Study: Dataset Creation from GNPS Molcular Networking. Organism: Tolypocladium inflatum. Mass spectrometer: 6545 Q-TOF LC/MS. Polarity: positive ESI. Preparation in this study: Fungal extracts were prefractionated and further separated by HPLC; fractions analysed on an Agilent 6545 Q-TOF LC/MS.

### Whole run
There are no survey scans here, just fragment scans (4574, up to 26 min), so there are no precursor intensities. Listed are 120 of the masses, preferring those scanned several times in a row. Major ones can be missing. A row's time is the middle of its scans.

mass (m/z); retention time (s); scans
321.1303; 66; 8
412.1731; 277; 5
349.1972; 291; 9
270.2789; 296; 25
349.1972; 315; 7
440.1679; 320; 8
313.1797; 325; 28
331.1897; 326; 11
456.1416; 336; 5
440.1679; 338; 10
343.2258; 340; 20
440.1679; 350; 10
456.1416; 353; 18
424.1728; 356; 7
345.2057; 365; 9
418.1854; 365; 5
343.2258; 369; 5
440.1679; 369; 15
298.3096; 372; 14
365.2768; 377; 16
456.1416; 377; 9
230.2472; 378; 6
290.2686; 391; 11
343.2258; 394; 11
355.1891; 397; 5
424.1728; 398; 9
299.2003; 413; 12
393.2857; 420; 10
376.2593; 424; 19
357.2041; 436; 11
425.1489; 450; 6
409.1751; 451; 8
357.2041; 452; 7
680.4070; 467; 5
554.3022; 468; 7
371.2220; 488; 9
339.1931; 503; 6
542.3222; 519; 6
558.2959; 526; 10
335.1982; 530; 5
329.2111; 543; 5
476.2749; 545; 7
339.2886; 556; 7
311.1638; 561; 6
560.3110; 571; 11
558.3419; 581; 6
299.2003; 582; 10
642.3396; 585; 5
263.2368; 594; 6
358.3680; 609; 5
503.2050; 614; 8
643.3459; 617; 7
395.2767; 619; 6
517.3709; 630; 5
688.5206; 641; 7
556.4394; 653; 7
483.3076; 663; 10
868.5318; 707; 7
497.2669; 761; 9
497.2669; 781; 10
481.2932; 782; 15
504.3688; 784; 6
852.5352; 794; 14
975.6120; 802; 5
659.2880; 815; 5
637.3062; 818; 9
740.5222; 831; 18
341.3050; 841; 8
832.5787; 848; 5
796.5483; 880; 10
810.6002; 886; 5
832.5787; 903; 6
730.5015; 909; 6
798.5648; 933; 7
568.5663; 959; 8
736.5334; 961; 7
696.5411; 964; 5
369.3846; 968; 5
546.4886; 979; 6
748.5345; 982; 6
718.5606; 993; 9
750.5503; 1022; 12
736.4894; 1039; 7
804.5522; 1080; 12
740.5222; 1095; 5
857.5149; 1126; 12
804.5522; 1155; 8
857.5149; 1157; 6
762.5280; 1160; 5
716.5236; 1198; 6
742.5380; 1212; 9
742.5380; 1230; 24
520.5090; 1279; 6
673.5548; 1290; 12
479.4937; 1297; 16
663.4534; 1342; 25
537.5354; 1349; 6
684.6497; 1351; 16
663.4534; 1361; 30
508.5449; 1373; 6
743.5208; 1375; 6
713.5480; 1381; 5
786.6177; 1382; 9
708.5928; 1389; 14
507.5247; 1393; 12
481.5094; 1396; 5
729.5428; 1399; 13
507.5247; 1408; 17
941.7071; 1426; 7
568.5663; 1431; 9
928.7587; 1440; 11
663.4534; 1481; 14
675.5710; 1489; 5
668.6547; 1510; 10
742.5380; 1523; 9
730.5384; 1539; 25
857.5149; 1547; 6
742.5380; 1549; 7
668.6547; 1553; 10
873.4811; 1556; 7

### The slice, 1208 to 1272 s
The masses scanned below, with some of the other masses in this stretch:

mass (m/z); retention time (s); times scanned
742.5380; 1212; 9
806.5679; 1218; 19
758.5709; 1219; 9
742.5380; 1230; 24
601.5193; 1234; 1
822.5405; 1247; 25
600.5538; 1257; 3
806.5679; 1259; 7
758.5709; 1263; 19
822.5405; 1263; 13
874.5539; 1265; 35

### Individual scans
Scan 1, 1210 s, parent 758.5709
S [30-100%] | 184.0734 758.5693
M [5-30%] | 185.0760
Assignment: Tentatively the lipid PC 34:2 (C42H80NO8P, [M+H]+).
Peaks: 184.0734 C5H15NO4P+; 758.5693 precursor

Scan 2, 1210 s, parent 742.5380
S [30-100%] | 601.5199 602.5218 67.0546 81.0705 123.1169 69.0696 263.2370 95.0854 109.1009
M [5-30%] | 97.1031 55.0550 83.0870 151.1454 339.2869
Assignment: phosphatidylethanolamine; PE 36:3; C41H76NO8P; [M+H]+. Sum composition; the individual chains are not resolved.
Peaks: 55.0550 C4H7+; 67.0546 C5H7+; 69.0696 C5H9+; 81.0705 C6H9+; 95.0854 C7H11+; 109.1009 C8H13+; 123.1169 C9H15+; 263.2370 C18H31O+; 601.5199 C39H69O4+

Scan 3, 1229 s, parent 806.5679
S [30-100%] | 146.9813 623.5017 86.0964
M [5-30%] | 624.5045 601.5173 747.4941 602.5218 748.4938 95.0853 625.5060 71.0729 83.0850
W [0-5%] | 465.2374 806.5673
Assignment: Ion C44H82NNaO8P+, likely [M+Na]+ of C44H82NO8P; structure open. Class: Glycerophospholipids.
Peaks: 83.0850 C6H11+; 86.0964 C5H12N+; 95.0853 C7H11+; 146.9813 C2H5NaO4P+; 601.5173 C37H70NaO4+; 747.4941 C41H73NaO8P+ (loss of C3H9N); 806.5673 precursor

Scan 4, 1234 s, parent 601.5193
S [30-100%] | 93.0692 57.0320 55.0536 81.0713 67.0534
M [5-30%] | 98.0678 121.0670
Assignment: Best ion formula, uncertain: C39H69O4+.
Peaks: 55.0536 C4H7+; 67.0534 C5H7+; 93.0692 C7H9+

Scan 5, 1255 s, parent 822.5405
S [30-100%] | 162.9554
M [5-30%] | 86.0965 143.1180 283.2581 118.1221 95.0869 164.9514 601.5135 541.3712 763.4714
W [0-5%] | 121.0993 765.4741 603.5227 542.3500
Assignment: By mass alone: 143.1180 C7H15N2O+, 86.0965 C5H12N+. Commonly read as 86.0965 (leucine or isoleucine immonium), though other structures fit.

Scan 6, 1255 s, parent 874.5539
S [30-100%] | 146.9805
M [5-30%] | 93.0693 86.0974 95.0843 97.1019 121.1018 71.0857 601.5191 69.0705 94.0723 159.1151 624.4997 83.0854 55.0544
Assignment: By mass alone: 83.0854 C6H11+, 71.0857 C5H11+, 55.0544 C4H7+.

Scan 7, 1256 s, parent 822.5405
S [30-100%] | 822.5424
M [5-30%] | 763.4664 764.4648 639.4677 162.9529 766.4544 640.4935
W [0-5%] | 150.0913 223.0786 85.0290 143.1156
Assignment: Precursor loses C3H9N to 763.4664. By mass alone: 150.0913 C9H12NO+.

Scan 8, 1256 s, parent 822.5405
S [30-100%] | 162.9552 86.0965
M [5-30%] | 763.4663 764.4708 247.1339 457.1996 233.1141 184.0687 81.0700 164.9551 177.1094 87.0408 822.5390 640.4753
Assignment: Precursor loses C3H9N to 763.4663. By mass alone: 86.0965 C5H12N+, 81.0700 C6H9+. Commonly read as 86.0965 (leucine or isoleucine immonium), though other structures fit.

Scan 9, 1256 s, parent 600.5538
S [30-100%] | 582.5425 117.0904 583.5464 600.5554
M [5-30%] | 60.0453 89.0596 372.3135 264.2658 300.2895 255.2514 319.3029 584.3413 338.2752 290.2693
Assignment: Precursor loses H2O to 582.5425. By mass alone: 89.0596 C4H9O2+. Commonly read as 89.0596 (polyethylene glycol unit), though other structures fit.

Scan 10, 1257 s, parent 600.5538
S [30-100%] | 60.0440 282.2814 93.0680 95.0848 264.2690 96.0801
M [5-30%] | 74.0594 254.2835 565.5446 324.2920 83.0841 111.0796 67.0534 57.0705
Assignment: By mass alone: 60.0440 C2H6NO+.

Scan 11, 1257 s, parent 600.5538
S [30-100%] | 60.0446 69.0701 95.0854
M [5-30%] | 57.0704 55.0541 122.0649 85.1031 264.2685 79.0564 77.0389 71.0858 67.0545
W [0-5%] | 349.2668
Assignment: By mass alone: 95.0854 C7H11+, 77.0389 C6H5+, 71.0858 C5H11+, 69.0701 C5H9+, 67.0545 C5H7+, 60.0446 C2H6NO+, 55.0541 C4H7+.

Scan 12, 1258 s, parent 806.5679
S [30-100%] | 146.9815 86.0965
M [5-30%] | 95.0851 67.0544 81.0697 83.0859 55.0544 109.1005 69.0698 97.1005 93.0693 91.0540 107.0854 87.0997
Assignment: Ion C44H82NNaO8P+, likely [M+Na]+ of C44H82NO8P; structure open.
Peaks: 55.0544 C4H7+; 67.0544 C5H7+; 69.0698 C5H9+; 81.0697 C6H9+; 83.0859 C6H11+; 86.0965 C5H12N+; 91.0540 C7H7+; 93.0693 C7H9+; 95.0851 C7H11+; 97.1005 C7H13+; 107.0854 C8H11+; 109.1005 C8H13+; 146.9815 C2H5NaO4P+

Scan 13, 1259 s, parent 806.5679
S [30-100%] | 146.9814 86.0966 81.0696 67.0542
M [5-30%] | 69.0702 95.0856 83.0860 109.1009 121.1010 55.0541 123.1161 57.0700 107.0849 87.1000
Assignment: Ion C44H82NNaO8P+, likely [M+Na]+ of C44H82NO8P; structure open.
Peaks: 55.0541 C4H7+; 57.0700 C4H9+; 67.0542 C5H7+; 69.0702 C5H9+; 81.0696 C6H9+; 83.0860 C6H11+; 86.0966 C5H12N+; 95.0856 C7H11+; 107.0849 C8H11+; 109.1009 C8H13+; 121.1010 C9H13+; 123.1161 C9H15+; 146.9814 C2H5NaO4P+

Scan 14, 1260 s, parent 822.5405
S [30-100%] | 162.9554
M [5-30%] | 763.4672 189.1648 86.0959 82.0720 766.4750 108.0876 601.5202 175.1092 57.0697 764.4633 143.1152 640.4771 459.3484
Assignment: Precursor loses C3H9N to 763.4672. By mass alone: 57.0697 C4H9+.

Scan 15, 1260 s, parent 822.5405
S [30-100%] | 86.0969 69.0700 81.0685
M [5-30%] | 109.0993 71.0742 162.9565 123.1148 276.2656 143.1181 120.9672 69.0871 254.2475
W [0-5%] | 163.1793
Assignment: By mass alone: 143.1181 C7H15N2O+, 86.0969 C5H12N+, 69.0700 C5H9+. Commonly read as 86.0969 (leucine or isoleucine immonium), though other structures fit.

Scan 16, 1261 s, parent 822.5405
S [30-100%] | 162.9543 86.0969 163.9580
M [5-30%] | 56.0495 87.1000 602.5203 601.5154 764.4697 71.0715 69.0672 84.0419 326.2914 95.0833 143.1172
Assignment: By mass alone: 86.0969 C5H12N+, 56.0495 C3H6N+. Commonly read as 86.0969 (leucine or isoleucine immonium), though other structures fit.

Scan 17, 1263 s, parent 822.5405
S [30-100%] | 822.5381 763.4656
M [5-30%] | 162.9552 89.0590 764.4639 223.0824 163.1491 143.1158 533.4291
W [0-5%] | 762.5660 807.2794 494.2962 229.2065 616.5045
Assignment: Best ion formula, uncertain: C47H78NNaO7P+. This scan alone may not settle the call.
Peaks: 163.1491 C12H19+; 494.2962 C31H43O3P+•; 763.4656 C44H69NaO7P+ (loss of C3H9N); 764.4639 C43H68NNaO7P+ (loss of C4H10); 822.5381 precursor

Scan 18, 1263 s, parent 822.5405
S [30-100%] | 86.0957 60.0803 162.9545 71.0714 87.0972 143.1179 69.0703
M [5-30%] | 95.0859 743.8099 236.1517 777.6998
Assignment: Best ion formula, uncertain: C47H78NNaO7P+. This scan alone may not settle the call.
Peaks: 60.0803 C3H10N+; 69.0703 C5H9+; 86.0957 C5H12N+; 95.0859 C7H11+

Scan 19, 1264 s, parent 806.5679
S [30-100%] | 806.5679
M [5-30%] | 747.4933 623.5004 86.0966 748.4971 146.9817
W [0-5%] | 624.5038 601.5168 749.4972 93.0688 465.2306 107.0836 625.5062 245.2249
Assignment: Best ion formula, uncertain: C44H82NNaO8P+.
Peaks: 86.0966 C5H12N+; 146.9817 C2H5NaO4P+; 601.5168 C37H70NaO4+; 747.4933 C41H73NaO8P+ (loss of C3H9N); 806.5679 precursor

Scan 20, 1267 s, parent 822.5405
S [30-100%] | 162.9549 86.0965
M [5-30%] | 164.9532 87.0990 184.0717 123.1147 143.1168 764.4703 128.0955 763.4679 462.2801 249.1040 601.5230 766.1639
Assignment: Best ion formula, uncertain: C47H78NNaO7P+. This scan alone may not settle the call.
Peaks: 86.0965 C5H12N+; 763.4679 C44H69NaO7P+ (loss of C3H9N)

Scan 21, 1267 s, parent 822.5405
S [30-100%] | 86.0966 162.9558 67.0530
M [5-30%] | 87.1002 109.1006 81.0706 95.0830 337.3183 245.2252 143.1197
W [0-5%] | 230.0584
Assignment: Best ion formula, uncertain: C47H78NNaO7P+. This scan alone may not settle the call.
Peaks: 81.0706 C6H9+; 86.0966 C5H12N+; 109.1006 C8H13+

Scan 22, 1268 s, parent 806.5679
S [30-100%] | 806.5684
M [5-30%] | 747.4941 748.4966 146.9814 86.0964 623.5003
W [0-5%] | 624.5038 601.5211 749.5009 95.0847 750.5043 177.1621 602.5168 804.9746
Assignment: Best ion formula, uncertain: C44H82NNaO8P+.
Peaks: 86.0964 C5H12N+; 95.0847 C7H11+; 146.9814 C2H5NaO4P+; 601.5211 C39H69O4+; 747.4941 C41H73NaO8P+ (loss of C3H9N); 806.5684 precursor

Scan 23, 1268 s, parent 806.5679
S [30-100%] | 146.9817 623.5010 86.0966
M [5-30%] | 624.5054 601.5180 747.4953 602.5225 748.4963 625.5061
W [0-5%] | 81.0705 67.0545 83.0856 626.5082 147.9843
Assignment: Best ion formula, uncertain: C44H82NNaO8P+. Class: Glycerophospholipids.
Peaks: 86.0966 C5H12N+; 146.9817 C2H5NaO4P+; 747.4953 C41H73NaO8P+ (loss of C3H9N)

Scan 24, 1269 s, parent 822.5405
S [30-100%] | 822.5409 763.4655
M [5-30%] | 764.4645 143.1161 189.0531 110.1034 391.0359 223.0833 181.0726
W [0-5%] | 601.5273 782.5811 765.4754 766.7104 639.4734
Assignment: Best ion formula, uncertain: C47H78NNaO7P+. This scan alone may not settle the call.
Peaks: 181.0726 C9H11NO3+•; 223.0833 C11H13NO4+•; 763.4655 C44H69NaO7P+ (loss of C3H9N); 764.4645 C43H68NNaO7P+ (loss of C4H10); 822.5409 precursor

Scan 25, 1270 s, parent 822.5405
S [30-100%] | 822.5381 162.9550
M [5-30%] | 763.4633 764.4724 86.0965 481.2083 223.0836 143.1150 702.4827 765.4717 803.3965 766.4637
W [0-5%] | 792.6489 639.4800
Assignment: Best ion formula, uncertain: C47H78NNaO7P+. This scan alone may not settle the call.

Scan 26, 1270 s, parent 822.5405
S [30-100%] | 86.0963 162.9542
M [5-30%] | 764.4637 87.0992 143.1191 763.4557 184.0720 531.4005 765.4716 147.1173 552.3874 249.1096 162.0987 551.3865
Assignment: Best ion formula, uncertain: C47H78NNaO7P+. This scan alone may not settle the call.

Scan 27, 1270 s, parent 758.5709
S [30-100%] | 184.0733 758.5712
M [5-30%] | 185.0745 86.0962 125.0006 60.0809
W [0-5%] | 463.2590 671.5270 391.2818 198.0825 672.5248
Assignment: Level 3: PC 34:2 | C42H80NO8P | [M+H]+. Sum composition; the individual chains are not resolved.
Peaks: 60.0809 C3H10N+; 86.0962 C5H12N+; 125.0006 C2H6O4P+; 184.0733 C5H15NO4P+; 758.5712 precursor

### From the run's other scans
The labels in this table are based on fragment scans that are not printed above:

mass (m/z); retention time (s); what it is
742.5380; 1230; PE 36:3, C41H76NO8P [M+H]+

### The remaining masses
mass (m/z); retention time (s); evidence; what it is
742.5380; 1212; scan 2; PE 36:3, C41H76NO8P [M+H]+
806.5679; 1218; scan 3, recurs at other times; probably C44H82NO8P [M+Na]+ (perhaps background, or a peak's tail)
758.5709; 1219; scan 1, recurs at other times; tentatively PC 34:2, C42H80NO8P [M+H]+ (perhaps background, or a peak's tail)
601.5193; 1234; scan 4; tentatively C39H69O4+
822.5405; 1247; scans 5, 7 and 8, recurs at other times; unlabelled (perhaps background, or a peak's tail)
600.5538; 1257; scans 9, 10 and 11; unlabelled
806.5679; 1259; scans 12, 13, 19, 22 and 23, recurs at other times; probably C44H82NO8P [M+Na]+ (perhaps background, or a peak's tail)
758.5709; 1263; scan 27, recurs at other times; PC 34:2, C42H80NO8P [M+H]+ (perhaps background, or a peak's tail)
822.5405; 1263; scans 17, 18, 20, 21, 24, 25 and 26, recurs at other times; tentatively C47H78NNaO7P+ (perhaps background, or a peak's tail)
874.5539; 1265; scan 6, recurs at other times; unlabelled (perhaps background, or a peak's tail)